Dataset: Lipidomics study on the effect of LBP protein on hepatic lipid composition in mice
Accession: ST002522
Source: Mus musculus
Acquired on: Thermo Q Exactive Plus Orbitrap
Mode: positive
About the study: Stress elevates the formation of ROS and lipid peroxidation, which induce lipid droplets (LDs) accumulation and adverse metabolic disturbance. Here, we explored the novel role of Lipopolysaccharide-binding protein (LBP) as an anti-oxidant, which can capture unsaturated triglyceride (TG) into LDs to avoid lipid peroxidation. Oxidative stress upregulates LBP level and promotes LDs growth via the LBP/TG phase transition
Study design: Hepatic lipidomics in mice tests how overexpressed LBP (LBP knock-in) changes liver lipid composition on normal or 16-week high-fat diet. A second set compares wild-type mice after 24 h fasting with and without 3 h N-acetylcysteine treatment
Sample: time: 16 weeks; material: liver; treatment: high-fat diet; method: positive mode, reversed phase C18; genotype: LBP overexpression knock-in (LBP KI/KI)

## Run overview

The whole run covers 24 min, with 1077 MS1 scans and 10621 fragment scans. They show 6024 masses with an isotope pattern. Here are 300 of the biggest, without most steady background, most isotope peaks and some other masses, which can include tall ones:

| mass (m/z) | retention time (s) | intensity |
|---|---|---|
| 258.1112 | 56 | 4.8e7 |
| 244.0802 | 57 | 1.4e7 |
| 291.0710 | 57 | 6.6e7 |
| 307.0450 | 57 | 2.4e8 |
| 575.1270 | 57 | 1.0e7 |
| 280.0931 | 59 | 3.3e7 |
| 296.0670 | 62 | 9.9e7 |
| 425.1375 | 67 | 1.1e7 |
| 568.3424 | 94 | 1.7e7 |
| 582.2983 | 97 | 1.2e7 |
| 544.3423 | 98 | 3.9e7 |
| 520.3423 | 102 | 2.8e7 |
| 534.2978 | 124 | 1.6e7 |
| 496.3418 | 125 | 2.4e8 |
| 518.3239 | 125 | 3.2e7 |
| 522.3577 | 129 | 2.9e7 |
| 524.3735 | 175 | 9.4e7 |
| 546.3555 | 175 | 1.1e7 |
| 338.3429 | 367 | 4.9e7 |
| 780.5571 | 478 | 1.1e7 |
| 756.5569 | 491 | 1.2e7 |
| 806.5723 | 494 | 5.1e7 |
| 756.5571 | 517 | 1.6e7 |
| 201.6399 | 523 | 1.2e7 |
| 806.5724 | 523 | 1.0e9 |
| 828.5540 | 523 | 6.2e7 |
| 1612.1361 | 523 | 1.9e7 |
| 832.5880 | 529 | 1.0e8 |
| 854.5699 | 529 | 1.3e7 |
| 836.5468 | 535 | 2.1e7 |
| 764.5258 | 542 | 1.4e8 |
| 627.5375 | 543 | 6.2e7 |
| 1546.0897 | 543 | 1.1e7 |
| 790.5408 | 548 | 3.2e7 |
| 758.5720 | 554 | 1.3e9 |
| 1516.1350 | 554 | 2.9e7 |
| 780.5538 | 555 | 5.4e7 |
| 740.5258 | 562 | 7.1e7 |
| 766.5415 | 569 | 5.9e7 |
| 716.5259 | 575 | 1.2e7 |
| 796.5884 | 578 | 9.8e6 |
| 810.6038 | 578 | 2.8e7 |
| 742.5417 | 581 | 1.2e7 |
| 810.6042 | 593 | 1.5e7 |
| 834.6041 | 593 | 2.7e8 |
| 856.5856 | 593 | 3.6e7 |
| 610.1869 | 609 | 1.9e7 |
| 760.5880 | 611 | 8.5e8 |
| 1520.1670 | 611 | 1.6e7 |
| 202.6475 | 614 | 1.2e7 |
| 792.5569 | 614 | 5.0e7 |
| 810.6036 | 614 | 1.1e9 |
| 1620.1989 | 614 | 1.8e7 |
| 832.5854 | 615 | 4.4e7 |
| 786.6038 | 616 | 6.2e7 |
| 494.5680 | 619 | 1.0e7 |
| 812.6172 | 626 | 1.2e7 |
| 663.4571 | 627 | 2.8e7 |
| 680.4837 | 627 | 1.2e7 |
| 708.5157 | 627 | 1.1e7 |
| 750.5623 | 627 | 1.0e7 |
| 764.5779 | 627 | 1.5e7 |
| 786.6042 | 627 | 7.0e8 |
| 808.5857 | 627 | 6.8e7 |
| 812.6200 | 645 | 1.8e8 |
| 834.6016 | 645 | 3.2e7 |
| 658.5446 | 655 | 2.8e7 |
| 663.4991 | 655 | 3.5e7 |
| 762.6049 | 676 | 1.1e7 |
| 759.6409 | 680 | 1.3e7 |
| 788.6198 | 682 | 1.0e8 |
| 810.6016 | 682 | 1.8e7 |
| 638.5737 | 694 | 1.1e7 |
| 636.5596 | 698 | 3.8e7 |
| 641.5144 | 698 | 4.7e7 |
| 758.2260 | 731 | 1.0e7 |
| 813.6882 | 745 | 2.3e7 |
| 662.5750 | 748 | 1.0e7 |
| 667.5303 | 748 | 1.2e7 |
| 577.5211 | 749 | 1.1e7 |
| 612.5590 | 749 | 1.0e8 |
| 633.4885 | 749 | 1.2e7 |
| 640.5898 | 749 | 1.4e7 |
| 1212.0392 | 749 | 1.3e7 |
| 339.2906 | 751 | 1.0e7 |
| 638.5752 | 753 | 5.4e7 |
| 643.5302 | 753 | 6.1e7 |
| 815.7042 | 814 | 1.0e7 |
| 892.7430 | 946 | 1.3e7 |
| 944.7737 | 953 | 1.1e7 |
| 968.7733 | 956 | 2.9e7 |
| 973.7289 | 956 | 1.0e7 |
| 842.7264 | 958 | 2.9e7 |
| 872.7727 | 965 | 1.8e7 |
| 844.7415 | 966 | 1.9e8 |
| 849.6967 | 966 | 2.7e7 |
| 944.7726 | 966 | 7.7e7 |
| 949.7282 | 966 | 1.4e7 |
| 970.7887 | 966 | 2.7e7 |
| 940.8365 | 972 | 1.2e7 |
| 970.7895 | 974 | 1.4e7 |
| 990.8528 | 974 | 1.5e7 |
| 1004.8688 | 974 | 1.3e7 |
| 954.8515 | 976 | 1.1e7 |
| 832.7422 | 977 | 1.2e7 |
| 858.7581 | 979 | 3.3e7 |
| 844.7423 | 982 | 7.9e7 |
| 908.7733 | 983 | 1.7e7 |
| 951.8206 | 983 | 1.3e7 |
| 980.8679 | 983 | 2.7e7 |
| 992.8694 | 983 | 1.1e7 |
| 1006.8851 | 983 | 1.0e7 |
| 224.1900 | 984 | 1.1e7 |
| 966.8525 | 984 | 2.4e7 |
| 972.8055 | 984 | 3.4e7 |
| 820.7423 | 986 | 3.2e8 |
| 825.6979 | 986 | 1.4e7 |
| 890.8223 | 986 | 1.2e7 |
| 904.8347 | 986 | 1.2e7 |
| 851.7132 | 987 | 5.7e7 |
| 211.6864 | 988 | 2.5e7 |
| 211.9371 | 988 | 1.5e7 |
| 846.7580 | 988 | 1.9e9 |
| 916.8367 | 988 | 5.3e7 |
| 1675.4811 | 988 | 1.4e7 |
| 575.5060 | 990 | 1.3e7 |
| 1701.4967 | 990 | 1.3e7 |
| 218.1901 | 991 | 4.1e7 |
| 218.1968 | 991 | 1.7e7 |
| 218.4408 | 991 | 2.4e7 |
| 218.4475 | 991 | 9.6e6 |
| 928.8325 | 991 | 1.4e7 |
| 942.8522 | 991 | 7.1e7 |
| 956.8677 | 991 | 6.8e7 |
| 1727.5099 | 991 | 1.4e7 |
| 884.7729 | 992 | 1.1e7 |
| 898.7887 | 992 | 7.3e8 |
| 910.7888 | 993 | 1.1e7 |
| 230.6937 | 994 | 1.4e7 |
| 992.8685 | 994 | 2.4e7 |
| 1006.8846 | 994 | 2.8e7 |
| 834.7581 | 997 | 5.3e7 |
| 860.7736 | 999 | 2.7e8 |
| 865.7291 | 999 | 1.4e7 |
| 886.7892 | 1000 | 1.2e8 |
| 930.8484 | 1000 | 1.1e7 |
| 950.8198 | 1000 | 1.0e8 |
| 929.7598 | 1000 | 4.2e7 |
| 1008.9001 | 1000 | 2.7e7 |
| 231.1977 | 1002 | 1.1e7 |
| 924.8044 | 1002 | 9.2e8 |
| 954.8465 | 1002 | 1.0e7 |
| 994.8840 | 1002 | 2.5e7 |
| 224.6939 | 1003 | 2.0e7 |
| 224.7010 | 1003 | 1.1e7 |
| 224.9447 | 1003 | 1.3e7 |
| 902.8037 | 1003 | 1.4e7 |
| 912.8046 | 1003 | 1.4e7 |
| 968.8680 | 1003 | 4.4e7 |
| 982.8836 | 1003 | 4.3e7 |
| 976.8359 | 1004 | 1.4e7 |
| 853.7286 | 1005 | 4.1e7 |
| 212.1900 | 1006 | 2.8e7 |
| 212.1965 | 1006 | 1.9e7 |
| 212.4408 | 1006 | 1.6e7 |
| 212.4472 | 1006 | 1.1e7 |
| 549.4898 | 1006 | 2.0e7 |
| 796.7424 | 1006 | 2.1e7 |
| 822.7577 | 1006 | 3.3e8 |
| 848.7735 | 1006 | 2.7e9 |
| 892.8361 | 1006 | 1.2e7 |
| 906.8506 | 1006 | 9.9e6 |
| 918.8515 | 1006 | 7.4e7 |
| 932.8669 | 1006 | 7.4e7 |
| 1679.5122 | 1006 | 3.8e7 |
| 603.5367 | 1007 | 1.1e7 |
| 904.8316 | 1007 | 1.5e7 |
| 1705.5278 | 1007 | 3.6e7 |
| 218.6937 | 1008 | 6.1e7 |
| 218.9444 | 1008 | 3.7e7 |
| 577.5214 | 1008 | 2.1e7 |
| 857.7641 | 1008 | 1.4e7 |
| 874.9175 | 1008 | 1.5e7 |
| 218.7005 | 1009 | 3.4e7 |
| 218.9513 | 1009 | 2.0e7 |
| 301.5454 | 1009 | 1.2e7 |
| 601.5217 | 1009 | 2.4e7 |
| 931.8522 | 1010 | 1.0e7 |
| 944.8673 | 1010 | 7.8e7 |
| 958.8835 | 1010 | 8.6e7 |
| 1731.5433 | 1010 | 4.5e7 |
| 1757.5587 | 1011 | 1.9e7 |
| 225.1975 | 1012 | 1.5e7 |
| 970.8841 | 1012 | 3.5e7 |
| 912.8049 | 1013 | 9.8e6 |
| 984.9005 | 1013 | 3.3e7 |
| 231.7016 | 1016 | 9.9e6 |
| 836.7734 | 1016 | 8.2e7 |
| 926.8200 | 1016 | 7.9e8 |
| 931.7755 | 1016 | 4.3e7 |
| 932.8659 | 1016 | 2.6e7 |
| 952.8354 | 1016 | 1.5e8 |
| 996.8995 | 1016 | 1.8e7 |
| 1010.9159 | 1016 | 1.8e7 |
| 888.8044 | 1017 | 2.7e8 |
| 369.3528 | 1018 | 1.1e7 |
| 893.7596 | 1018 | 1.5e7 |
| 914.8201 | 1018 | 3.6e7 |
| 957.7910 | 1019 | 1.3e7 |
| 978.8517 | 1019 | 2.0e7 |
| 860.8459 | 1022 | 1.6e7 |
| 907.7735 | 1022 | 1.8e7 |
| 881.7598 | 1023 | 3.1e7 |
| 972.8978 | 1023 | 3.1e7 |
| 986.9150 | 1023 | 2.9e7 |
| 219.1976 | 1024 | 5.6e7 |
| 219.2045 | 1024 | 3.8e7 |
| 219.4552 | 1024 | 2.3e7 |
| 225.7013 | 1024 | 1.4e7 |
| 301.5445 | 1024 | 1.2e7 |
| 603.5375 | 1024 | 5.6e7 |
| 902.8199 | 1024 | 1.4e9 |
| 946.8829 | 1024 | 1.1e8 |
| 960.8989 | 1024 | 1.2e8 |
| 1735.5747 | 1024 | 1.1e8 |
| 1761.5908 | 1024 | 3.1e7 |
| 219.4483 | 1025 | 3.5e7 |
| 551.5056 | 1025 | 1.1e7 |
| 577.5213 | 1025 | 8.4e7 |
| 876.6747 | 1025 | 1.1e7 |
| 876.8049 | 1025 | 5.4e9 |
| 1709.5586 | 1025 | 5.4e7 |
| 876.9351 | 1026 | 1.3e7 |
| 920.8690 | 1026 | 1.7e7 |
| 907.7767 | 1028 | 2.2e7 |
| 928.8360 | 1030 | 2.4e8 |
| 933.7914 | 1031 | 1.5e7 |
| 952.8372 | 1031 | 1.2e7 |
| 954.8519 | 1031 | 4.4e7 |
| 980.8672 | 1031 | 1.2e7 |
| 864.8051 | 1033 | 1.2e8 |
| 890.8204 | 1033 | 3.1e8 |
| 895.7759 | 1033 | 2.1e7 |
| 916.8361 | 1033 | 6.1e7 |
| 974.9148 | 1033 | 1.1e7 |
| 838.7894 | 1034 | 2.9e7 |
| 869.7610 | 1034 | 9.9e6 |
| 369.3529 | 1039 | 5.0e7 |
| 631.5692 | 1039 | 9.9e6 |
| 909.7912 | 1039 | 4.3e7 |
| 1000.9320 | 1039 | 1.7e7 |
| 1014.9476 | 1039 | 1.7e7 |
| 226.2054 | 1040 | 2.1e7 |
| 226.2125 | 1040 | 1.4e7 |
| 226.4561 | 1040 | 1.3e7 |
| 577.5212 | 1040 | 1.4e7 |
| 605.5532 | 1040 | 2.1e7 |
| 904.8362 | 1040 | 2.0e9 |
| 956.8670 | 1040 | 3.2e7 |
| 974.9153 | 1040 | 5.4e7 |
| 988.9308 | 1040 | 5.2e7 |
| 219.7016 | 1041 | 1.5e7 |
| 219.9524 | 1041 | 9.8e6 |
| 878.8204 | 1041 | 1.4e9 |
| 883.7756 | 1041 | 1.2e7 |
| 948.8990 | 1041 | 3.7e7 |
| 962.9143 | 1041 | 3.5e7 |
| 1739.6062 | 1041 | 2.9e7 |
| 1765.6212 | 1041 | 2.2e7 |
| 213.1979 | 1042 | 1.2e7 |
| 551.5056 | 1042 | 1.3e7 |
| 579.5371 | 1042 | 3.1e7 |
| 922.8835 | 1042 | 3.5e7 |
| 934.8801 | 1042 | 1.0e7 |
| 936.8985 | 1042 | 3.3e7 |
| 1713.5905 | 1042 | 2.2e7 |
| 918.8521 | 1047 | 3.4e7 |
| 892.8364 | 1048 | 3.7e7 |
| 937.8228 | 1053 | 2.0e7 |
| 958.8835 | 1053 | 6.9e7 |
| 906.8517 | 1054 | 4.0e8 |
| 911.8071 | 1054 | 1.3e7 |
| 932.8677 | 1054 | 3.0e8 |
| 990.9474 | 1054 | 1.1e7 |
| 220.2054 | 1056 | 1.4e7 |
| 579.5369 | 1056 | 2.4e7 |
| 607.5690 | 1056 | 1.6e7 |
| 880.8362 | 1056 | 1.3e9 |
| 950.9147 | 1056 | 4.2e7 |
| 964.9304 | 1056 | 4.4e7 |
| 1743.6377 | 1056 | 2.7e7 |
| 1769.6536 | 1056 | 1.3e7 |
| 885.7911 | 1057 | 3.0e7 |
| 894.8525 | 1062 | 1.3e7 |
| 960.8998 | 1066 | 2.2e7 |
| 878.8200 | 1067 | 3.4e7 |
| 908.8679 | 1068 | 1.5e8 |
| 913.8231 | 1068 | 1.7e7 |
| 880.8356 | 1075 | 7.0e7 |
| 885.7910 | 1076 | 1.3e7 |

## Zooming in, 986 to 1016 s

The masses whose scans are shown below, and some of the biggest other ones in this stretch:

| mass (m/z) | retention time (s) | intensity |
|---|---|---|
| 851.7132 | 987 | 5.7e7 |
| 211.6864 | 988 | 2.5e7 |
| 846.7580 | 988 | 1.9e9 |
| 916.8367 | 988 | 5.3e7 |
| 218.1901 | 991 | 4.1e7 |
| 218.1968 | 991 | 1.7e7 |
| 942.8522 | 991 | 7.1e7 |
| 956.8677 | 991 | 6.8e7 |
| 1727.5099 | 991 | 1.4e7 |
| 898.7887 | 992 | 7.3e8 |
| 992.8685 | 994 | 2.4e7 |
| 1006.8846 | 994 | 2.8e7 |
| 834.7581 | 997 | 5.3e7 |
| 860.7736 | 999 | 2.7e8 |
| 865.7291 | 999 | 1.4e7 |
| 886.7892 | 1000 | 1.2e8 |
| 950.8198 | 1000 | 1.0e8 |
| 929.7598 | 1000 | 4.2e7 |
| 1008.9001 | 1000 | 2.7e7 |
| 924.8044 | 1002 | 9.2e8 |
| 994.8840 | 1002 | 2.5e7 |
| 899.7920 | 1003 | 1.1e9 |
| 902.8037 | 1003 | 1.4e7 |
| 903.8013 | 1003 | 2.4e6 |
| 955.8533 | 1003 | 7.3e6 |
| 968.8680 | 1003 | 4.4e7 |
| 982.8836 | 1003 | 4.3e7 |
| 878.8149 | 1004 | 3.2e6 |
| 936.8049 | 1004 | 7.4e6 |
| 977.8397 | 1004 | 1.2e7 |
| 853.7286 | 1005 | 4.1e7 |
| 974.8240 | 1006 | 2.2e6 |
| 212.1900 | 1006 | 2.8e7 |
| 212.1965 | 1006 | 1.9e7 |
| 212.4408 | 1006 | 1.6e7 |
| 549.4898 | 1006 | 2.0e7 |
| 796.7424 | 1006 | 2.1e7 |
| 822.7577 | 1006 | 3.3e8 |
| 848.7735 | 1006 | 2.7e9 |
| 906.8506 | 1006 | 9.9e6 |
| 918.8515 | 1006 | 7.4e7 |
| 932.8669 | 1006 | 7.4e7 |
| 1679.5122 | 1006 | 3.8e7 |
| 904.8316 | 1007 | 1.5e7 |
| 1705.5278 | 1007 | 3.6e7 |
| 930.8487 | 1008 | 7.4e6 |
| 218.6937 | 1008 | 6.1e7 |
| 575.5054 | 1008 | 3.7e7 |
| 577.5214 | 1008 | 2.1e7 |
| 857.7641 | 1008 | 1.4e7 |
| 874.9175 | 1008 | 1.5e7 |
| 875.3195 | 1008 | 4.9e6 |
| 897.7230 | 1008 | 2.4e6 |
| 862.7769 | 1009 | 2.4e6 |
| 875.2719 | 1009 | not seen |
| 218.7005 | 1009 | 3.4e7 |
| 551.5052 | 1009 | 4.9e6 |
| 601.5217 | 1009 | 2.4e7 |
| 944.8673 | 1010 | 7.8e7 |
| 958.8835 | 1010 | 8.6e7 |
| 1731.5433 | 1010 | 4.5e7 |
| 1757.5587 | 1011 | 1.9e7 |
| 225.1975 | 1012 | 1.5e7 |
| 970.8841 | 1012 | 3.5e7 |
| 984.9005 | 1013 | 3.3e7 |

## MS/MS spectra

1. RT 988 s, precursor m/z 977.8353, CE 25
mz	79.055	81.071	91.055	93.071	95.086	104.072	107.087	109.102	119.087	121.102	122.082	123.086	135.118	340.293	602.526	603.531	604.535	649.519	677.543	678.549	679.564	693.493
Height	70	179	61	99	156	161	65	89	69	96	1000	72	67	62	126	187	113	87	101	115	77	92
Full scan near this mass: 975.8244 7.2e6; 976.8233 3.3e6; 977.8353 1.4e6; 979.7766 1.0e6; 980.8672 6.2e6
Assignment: Low-mass fragments fit 135.118 C10H15+, 122.082 C4H12NO3+, 119.087 C9H11+, 109.102 C8H13+, 107.087 C8H11+, 104.072 C4H10NO2+, 95.086 C7H11+, 93.071 C7H9+, 91.055 C7H7+, 81.071 C6H9+, 79.055 C6H7+.

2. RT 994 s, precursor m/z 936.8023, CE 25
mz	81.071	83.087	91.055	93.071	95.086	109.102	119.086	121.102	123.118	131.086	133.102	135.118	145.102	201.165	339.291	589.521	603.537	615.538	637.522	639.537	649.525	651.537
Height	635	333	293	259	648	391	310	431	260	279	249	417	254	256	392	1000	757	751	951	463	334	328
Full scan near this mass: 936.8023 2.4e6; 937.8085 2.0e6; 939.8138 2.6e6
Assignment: Composition C60H106NO6+; not identified further.
Peaks: 81.071 C6H9+; 83.087 C6H11+; 91.055 C7H7+; 93.071 C7H9+; 95.086 C7H11+; 109.102 C8H13+; 119.086 C9H11+; 123.118 C9H15+; 131.086 C10H11+; 133.102 C10H13+; 135.118 C10H15+; 145.102 C11H13+; 201.165 C15H21+; 615.538 C40H71O4+; 637.522 C42H69O4+; 649.525 C43H69O4+

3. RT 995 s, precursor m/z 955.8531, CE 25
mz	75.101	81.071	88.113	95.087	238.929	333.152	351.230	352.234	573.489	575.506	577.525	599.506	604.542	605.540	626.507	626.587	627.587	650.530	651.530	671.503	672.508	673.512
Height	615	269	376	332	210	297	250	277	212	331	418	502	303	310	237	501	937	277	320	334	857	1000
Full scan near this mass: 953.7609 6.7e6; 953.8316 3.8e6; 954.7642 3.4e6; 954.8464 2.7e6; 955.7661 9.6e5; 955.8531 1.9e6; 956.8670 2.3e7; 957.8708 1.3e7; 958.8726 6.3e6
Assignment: Tentative composition C61H112NO6+. The selected precursor is its M+1 isotope peak.

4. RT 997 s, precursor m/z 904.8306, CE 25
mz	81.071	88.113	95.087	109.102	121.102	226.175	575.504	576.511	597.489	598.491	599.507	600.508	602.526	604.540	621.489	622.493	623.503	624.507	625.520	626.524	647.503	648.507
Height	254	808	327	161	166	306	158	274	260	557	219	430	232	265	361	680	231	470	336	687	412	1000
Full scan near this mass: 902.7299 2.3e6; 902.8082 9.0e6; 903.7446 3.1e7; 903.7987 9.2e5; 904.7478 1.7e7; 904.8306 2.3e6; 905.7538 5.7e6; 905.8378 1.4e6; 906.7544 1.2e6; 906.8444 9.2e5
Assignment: Low-mass fragments fit 109.102 C8H13+, 95.087 C7H11+, 88.113 C5H14N+, 81.071 C6H9+. The spectrum may be mixed.

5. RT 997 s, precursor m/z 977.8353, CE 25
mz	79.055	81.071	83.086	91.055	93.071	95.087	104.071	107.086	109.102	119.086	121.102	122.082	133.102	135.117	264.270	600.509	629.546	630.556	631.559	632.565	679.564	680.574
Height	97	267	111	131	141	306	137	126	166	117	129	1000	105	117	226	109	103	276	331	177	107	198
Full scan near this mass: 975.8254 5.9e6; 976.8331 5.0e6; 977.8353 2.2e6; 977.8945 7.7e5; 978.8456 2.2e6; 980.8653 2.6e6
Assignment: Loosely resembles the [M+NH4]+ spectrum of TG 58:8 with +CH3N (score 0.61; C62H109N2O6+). Low-mass fragments fit 135.117 C10H15+, 133.102 C10H13+, 122.082 C4H12NO3+, 119.086 C9H11+, 109.102 C8H13+, 107.086 C8H11+, 104.071 C4H10NO2+, 95.087 C7H11+, 93.071 C7H9+, 91.055 C7H7+, 83.086 C6H11+, 81.071 C6H9+, 79.055 C6H7+.

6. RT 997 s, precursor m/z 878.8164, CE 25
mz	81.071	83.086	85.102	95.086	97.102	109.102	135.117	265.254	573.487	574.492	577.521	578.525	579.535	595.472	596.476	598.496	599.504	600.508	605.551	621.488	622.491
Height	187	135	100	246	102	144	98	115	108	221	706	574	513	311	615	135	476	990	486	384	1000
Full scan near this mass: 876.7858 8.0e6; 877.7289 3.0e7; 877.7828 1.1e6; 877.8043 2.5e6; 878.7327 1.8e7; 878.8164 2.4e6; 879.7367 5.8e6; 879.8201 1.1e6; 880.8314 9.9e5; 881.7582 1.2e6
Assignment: Low-mass fragments fit 135.117 C10H15+, 109.102 C8H13+, 97.102 C7H13+, 95.086 C7H11+, 85.102 C6H13+, 83.086 C6H11+, 81.071 C6H9+. The spectrum may be mixed.

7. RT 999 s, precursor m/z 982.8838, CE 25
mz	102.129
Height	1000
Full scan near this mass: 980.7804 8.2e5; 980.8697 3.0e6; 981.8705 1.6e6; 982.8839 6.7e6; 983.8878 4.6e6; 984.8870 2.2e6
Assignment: Tentative composition C63H116NO6+. A better scan would help confirm this.

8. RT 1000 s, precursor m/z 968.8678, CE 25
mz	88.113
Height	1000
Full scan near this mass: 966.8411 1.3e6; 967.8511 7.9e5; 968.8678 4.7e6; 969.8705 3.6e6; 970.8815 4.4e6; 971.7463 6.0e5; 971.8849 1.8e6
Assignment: Tentative composition C62H114NO6+. A better scan would help confirm this.

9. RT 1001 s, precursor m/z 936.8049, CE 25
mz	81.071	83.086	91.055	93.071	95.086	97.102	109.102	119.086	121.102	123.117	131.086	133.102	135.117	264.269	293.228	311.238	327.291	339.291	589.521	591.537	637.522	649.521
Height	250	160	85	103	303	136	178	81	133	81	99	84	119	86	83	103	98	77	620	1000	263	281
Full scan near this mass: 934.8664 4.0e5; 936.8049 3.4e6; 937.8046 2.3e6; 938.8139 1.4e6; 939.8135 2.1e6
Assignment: Composition C60H106NO6+; not identified further.

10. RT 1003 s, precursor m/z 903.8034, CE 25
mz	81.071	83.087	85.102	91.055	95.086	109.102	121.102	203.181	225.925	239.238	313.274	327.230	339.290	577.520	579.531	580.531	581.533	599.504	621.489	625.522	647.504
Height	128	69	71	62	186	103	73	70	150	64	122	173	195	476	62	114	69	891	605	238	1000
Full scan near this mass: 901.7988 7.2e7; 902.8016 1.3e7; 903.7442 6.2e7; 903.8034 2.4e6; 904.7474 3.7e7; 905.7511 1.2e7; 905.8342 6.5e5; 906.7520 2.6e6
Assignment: Low-mass fragments fit 109.102 C8H13+, 95.086 C7H11+, 91.055 C7H7+, 85.102 C6H13+, 83.087 C6H11+, 81.071 C6H9+. The spectrum may be mixed.

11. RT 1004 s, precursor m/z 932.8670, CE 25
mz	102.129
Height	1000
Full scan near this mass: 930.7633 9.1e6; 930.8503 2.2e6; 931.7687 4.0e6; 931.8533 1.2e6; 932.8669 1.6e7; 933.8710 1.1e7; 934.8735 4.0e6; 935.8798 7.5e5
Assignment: Tentative composition C59H114NO6+. A better scan would help confirm this.

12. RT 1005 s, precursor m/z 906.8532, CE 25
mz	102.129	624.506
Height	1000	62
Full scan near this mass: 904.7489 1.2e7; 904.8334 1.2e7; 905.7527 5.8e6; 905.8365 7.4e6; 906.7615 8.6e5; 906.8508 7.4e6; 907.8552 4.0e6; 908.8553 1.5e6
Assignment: Tentative composition C57H112NO6+. A better scan would help confirm this.

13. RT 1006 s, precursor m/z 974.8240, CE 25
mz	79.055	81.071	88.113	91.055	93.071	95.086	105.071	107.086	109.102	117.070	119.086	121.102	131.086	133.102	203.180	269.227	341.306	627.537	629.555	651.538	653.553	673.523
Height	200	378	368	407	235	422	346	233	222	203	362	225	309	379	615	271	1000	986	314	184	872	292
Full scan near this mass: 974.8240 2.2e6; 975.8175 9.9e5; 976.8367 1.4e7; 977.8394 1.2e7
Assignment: Composition C63H108NO6+; not identified further.
Peaks: 79.055 C6H7+; 81.071 C6H9+; 91.055 C7H7+; 93.071 C7H9+; 95.086 C7H11+; 105.071 C8H9+; 107.086 C8H11+; 109.102 C8H13+; 117.070 C9H9+; 119.086 C9H11+; 131.086 C10H11+; 133.102 C10H13+; 203.180 C15H23+; 629.555 C41H73O4+; 651.538 C43H71O4+; 673.523 C45H69O4+

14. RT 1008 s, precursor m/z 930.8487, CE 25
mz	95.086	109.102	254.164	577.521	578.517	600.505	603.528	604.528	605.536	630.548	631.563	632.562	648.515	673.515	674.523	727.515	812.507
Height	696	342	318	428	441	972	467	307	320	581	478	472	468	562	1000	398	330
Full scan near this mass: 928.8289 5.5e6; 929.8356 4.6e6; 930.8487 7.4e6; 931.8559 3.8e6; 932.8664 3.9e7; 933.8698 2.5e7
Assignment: Composition C59H112NO6+; not identified further. A better scan would help confirm this.

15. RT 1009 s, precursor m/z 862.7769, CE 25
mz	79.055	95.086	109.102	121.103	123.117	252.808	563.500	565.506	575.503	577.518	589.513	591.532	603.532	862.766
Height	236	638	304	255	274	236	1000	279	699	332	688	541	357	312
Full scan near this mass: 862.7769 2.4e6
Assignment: Low-mass fragments fit 109.102 C8H13+, 95.086 C7H11+, 79.055 C6H7+.

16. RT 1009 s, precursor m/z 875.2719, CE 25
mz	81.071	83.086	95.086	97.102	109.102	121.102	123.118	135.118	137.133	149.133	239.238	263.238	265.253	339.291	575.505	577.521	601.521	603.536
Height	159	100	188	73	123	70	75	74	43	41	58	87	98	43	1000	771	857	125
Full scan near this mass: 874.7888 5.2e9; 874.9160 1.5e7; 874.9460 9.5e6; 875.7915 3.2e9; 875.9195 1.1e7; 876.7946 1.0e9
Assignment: Low-mass fragments fit 135.118 C10H15+, 123.118 C9H15+, 109.102 C8H13+, 97.102 C7H13+, 95.086 C7H11+, 83.086 C6H11+, 81.071 C6H9+.

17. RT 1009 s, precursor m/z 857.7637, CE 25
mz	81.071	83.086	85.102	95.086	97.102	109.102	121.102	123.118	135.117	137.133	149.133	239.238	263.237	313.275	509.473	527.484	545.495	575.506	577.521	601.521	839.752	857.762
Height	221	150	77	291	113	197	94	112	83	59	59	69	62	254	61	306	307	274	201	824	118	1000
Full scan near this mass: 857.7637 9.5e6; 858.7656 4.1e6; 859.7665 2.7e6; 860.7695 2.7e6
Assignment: Tentative composition C55H101O6+.

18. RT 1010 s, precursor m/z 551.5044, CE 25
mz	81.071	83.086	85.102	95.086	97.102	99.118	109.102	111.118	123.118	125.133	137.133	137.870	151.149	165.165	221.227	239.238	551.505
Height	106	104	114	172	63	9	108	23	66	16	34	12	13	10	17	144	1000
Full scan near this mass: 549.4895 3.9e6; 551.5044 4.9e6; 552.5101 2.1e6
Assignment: Composition C35H67O4+; not identified further.
Peaks: 81.071 C6H9+; 83.086 C6H11+; 85.102 C6H13+; 95.086 C7H11+; 97.102 C7H13+; 99.118 C7H15+; 109.102 C8H13+; 111.118 C8H15+; 123.118 C9H15+; 125.133 C9H17+; 137.133 C10H17+; 151.149 C11H19+; 165.165 C12H21+; 221.227 C16H29+; 551.505 C35H67O4+ (precursor)

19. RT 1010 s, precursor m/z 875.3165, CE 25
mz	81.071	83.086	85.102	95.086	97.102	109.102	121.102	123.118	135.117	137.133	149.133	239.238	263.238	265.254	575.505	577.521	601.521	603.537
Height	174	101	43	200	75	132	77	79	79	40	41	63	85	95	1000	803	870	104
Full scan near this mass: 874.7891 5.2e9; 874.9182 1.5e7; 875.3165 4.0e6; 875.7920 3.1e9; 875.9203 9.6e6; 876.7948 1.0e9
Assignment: Low-mass fragments fit 135.117 C10H15+, 123.118 C9H15+, 109.102 C8H13+, 97.102 C7H13+, 95.086 C7H11+, 83.086 C6H11+, 81.071 C6H9+. The spectrum may be mixed.

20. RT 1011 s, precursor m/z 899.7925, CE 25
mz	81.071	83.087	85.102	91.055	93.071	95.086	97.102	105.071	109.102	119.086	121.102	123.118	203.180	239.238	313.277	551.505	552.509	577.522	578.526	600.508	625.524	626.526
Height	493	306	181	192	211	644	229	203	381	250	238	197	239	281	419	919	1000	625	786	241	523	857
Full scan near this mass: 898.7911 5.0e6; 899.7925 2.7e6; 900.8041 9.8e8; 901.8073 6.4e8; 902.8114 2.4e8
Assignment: Composition C57H104NO6+; not identified further. Likely class: Glycerolipids. The selected precursor is its M+1 isotope peak.

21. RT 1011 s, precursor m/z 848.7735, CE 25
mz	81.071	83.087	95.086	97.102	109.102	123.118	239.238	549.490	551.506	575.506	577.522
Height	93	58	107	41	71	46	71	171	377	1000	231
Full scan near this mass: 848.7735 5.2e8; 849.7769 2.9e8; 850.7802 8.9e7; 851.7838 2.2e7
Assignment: Lipid: TG 50:2 (C53H98O6, [M+NH4]+). Sum composition; the individual chains are not resolved.
Peaks: 81.071 C6H9+; 83.087 C6H11+; 95.086 C7H11+; 97.102 C7H13+; 109.102 C8H13+; 123.118 C9H15+; 577.522 C37H69O4+

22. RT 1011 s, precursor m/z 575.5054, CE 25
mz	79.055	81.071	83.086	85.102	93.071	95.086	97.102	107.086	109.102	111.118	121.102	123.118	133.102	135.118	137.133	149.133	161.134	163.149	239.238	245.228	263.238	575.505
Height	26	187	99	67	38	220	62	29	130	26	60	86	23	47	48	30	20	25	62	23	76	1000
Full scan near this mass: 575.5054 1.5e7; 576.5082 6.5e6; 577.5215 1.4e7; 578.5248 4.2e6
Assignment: Ion C37H67O4+, likely [M+H-H2O]+ of C37H68O5; structure open.
Peaks: 79.055 C6H7+; 81.071 C6H9+; 83.086 C6H11+; 85.102 C6H13+; 93.071 C7H9+; 95.086 C7H11+; 97.102 C7H13+; 107.086 C8H11+; 109.102 C8H13+; 111.118 C8H15+; 123.118 C9H15+; 133.102 C10H13+; 135.118 C10H15+; 137.133 C10H17+; 149.133 C11H17+; 161.134 C12H17+; 163.149 C12H19+; 245.228 C18H29+; 575.505 C37H67O4+ (precursor)

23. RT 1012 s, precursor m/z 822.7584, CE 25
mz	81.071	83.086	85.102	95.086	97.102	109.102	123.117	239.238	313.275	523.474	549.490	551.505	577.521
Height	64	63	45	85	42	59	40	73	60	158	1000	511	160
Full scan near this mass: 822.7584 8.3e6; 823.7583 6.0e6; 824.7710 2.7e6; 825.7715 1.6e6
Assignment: Lipid: TG 48:1 (C51H96O6, [M+NH4]+). Sum composition; the individual chains are not resolved.
Peaks: 81.071 C6H9+; 83.086 C6H11+; 85.102 C6H13+; 95.086 C7H11+; 97.102 C7H13+; 109.102 C8H13+; 123.117 C9H15+

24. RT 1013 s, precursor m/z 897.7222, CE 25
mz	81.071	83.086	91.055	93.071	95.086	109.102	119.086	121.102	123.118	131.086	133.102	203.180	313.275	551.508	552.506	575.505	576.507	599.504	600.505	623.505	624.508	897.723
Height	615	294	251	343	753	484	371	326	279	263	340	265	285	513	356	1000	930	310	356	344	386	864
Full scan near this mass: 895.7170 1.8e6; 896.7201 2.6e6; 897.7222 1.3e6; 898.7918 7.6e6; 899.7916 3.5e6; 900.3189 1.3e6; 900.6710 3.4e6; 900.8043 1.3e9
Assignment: Low-mass fragments fit 133.102 C10H13+, 131.086 C10H11+, 123.118 C9H15+, 119.086 C9H11+, 109.102 C8H13+, 95.086 C7H11+, 93.071 C7H9+, 91.055 C7H7+, 83.086 C6H11+, 81.071 C6H9+. Commonly read as 91.055 (benzyl or tropylium), though other structures fit.

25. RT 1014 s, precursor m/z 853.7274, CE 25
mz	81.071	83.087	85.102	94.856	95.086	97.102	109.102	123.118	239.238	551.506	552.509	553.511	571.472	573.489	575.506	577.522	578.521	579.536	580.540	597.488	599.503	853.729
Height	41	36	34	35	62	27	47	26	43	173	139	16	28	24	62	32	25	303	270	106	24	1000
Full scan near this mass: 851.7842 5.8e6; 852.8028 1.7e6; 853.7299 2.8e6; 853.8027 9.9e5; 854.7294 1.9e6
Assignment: Comes out with scan 21, and together they fit one molecule, C53H98O6, as [M+NH4]+ there and [M+Na]+ here. That would make the ion C53H98NaO6+.
Peaks: 81.071 C6H9+; 83.087 C6H11+; 85.102 C6H13+; 95.086 C7H11+; 97.102 C7H13+; 109.102 C8H13+; 123.118 C9H15+; 239.238 C16H31O+; 573.489 C35H66NaO4+; 575.506 C35H68NaO4+; 579.536 C35H72NaO4+; 597.488 C37H66NaO4+; 853.729 C53H98NaO6+ (precursor)

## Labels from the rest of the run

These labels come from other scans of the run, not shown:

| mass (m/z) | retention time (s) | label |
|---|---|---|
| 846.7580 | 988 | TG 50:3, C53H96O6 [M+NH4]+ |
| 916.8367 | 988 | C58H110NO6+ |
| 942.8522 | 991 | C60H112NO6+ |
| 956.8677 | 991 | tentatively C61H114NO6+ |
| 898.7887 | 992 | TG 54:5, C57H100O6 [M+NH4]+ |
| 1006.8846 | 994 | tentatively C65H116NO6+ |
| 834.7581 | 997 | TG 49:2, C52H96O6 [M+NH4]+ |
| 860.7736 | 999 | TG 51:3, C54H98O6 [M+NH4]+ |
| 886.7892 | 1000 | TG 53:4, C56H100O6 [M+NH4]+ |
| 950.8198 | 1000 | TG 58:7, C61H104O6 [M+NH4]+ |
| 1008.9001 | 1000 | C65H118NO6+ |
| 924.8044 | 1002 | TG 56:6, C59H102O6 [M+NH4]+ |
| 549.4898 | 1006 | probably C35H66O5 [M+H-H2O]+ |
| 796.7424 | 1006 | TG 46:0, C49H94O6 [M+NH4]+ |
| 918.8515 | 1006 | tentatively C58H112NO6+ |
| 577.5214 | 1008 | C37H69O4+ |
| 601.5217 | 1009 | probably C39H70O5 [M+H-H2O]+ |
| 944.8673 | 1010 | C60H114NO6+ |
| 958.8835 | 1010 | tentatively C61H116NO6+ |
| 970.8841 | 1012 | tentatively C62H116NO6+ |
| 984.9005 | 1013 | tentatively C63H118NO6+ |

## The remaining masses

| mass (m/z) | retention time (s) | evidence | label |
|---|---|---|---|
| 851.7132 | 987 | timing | probably [M+Na]+ of the molecule that gives 846.7580 (TG 50:3) |
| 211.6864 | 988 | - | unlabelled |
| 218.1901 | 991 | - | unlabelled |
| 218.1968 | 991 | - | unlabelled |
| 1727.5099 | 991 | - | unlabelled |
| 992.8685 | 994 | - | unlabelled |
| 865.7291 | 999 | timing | probably [M+Na]+ of the molecule that gives 860.7736 (TG 51:3) |
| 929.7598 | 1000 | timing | probably [M+Na]+ of the molecule that gives 924.8044 (TG 56:6) |
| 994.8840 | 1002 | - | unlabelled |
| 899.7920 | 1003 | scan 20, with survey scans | probably an isotope peak of 898.7891 |
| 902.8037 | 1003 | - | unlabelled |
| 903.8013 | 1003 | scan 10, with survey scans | probably an isotope peak of 902.8037 |
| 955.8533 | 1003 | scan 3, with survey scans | probably an isotope peak of 954.8465 |
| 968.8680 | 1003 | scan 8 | tentatively C62H114NO6+ |
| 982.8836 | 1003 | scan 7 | tentatively C63H116NO6+ |
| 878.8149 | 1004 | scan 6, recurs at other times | unlabelled (perhaps background, or a peak's tail) |
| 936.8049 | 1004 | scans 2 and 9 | C60H106NO6+ |
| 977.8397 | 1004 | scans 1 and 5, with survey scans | probably an isotope peak of 976.8359 |
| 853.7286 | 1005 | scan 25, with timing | probably [M+Na]+ of the molecule that gives 848.7735 (TG 50:2) |
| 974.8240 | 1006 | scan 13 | C63H108NO6+ |
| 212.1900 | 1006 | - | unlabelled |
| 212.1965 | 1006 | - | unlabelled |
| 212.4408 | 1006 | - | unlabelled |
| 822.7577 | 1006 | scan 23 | TG 48:1, C51H96O6 [M+NH4]+ |
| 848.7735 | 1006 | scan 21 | TG 50:2, C53H98O6 [M+NH4]+ |
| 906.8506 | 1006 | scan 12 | tentatively C57H112NO6+ |
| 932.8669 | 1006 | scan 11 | tentatively C59H114NO6+ |
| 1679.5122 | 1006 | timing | probably [2M+NH4]+ of the molecule that gives 848.7735 (TG 50:2) |
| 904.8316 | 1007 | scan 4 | unlabelled |
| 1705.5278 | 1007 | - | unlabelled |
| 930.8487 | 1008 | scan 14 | probably C59H112NO6+ |
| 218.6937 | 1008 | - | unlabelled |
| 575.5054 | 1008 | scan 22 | probably C37H68O5 [M+H-H2O]+ |
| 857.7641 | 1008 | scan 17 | tentatively C55H101O6+ |
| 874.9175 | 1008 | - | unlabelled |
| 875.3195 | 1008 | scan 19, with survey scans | probably an isotope peak of 874.3154 |
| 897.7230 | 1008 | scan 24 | unlabelled |
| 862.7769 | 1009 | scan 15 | unlabelled |
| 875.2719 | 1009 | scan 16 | unlabelled |
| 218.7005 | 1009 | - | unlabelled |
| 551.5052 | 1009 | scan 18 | C35H67O4+ |
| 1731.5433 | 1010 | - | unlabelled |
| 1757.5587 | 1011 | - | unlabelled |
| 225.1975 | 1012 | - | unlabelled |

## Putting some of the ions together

- At 988 s, 2 masses probably come from one molecule, TG 50:3 (C53H96O6): 846.7580 [M+NH4]+ and 851.7132 [M+Na]+.
- At 999 s, 2 masses probably come from one molecule, TG 51:3 (C54H98O6): 860.7736 [M+NH4]+ and 865.7291 [M+Na]+.
- At 1002 s, 2 masses probably come from one molecule, TG 56:6 (C59H102O6): 924.8044 [M+NH4]+ and 929.7598 [M+Na]+.
- At 1006 s, 3 masses probably come from one molecule, TG 50:2 (C53H98O6): 848.7735 [M+NH4]+, 853.7286 [M+Na]+ and 1679.5122 [2M+NH4]+.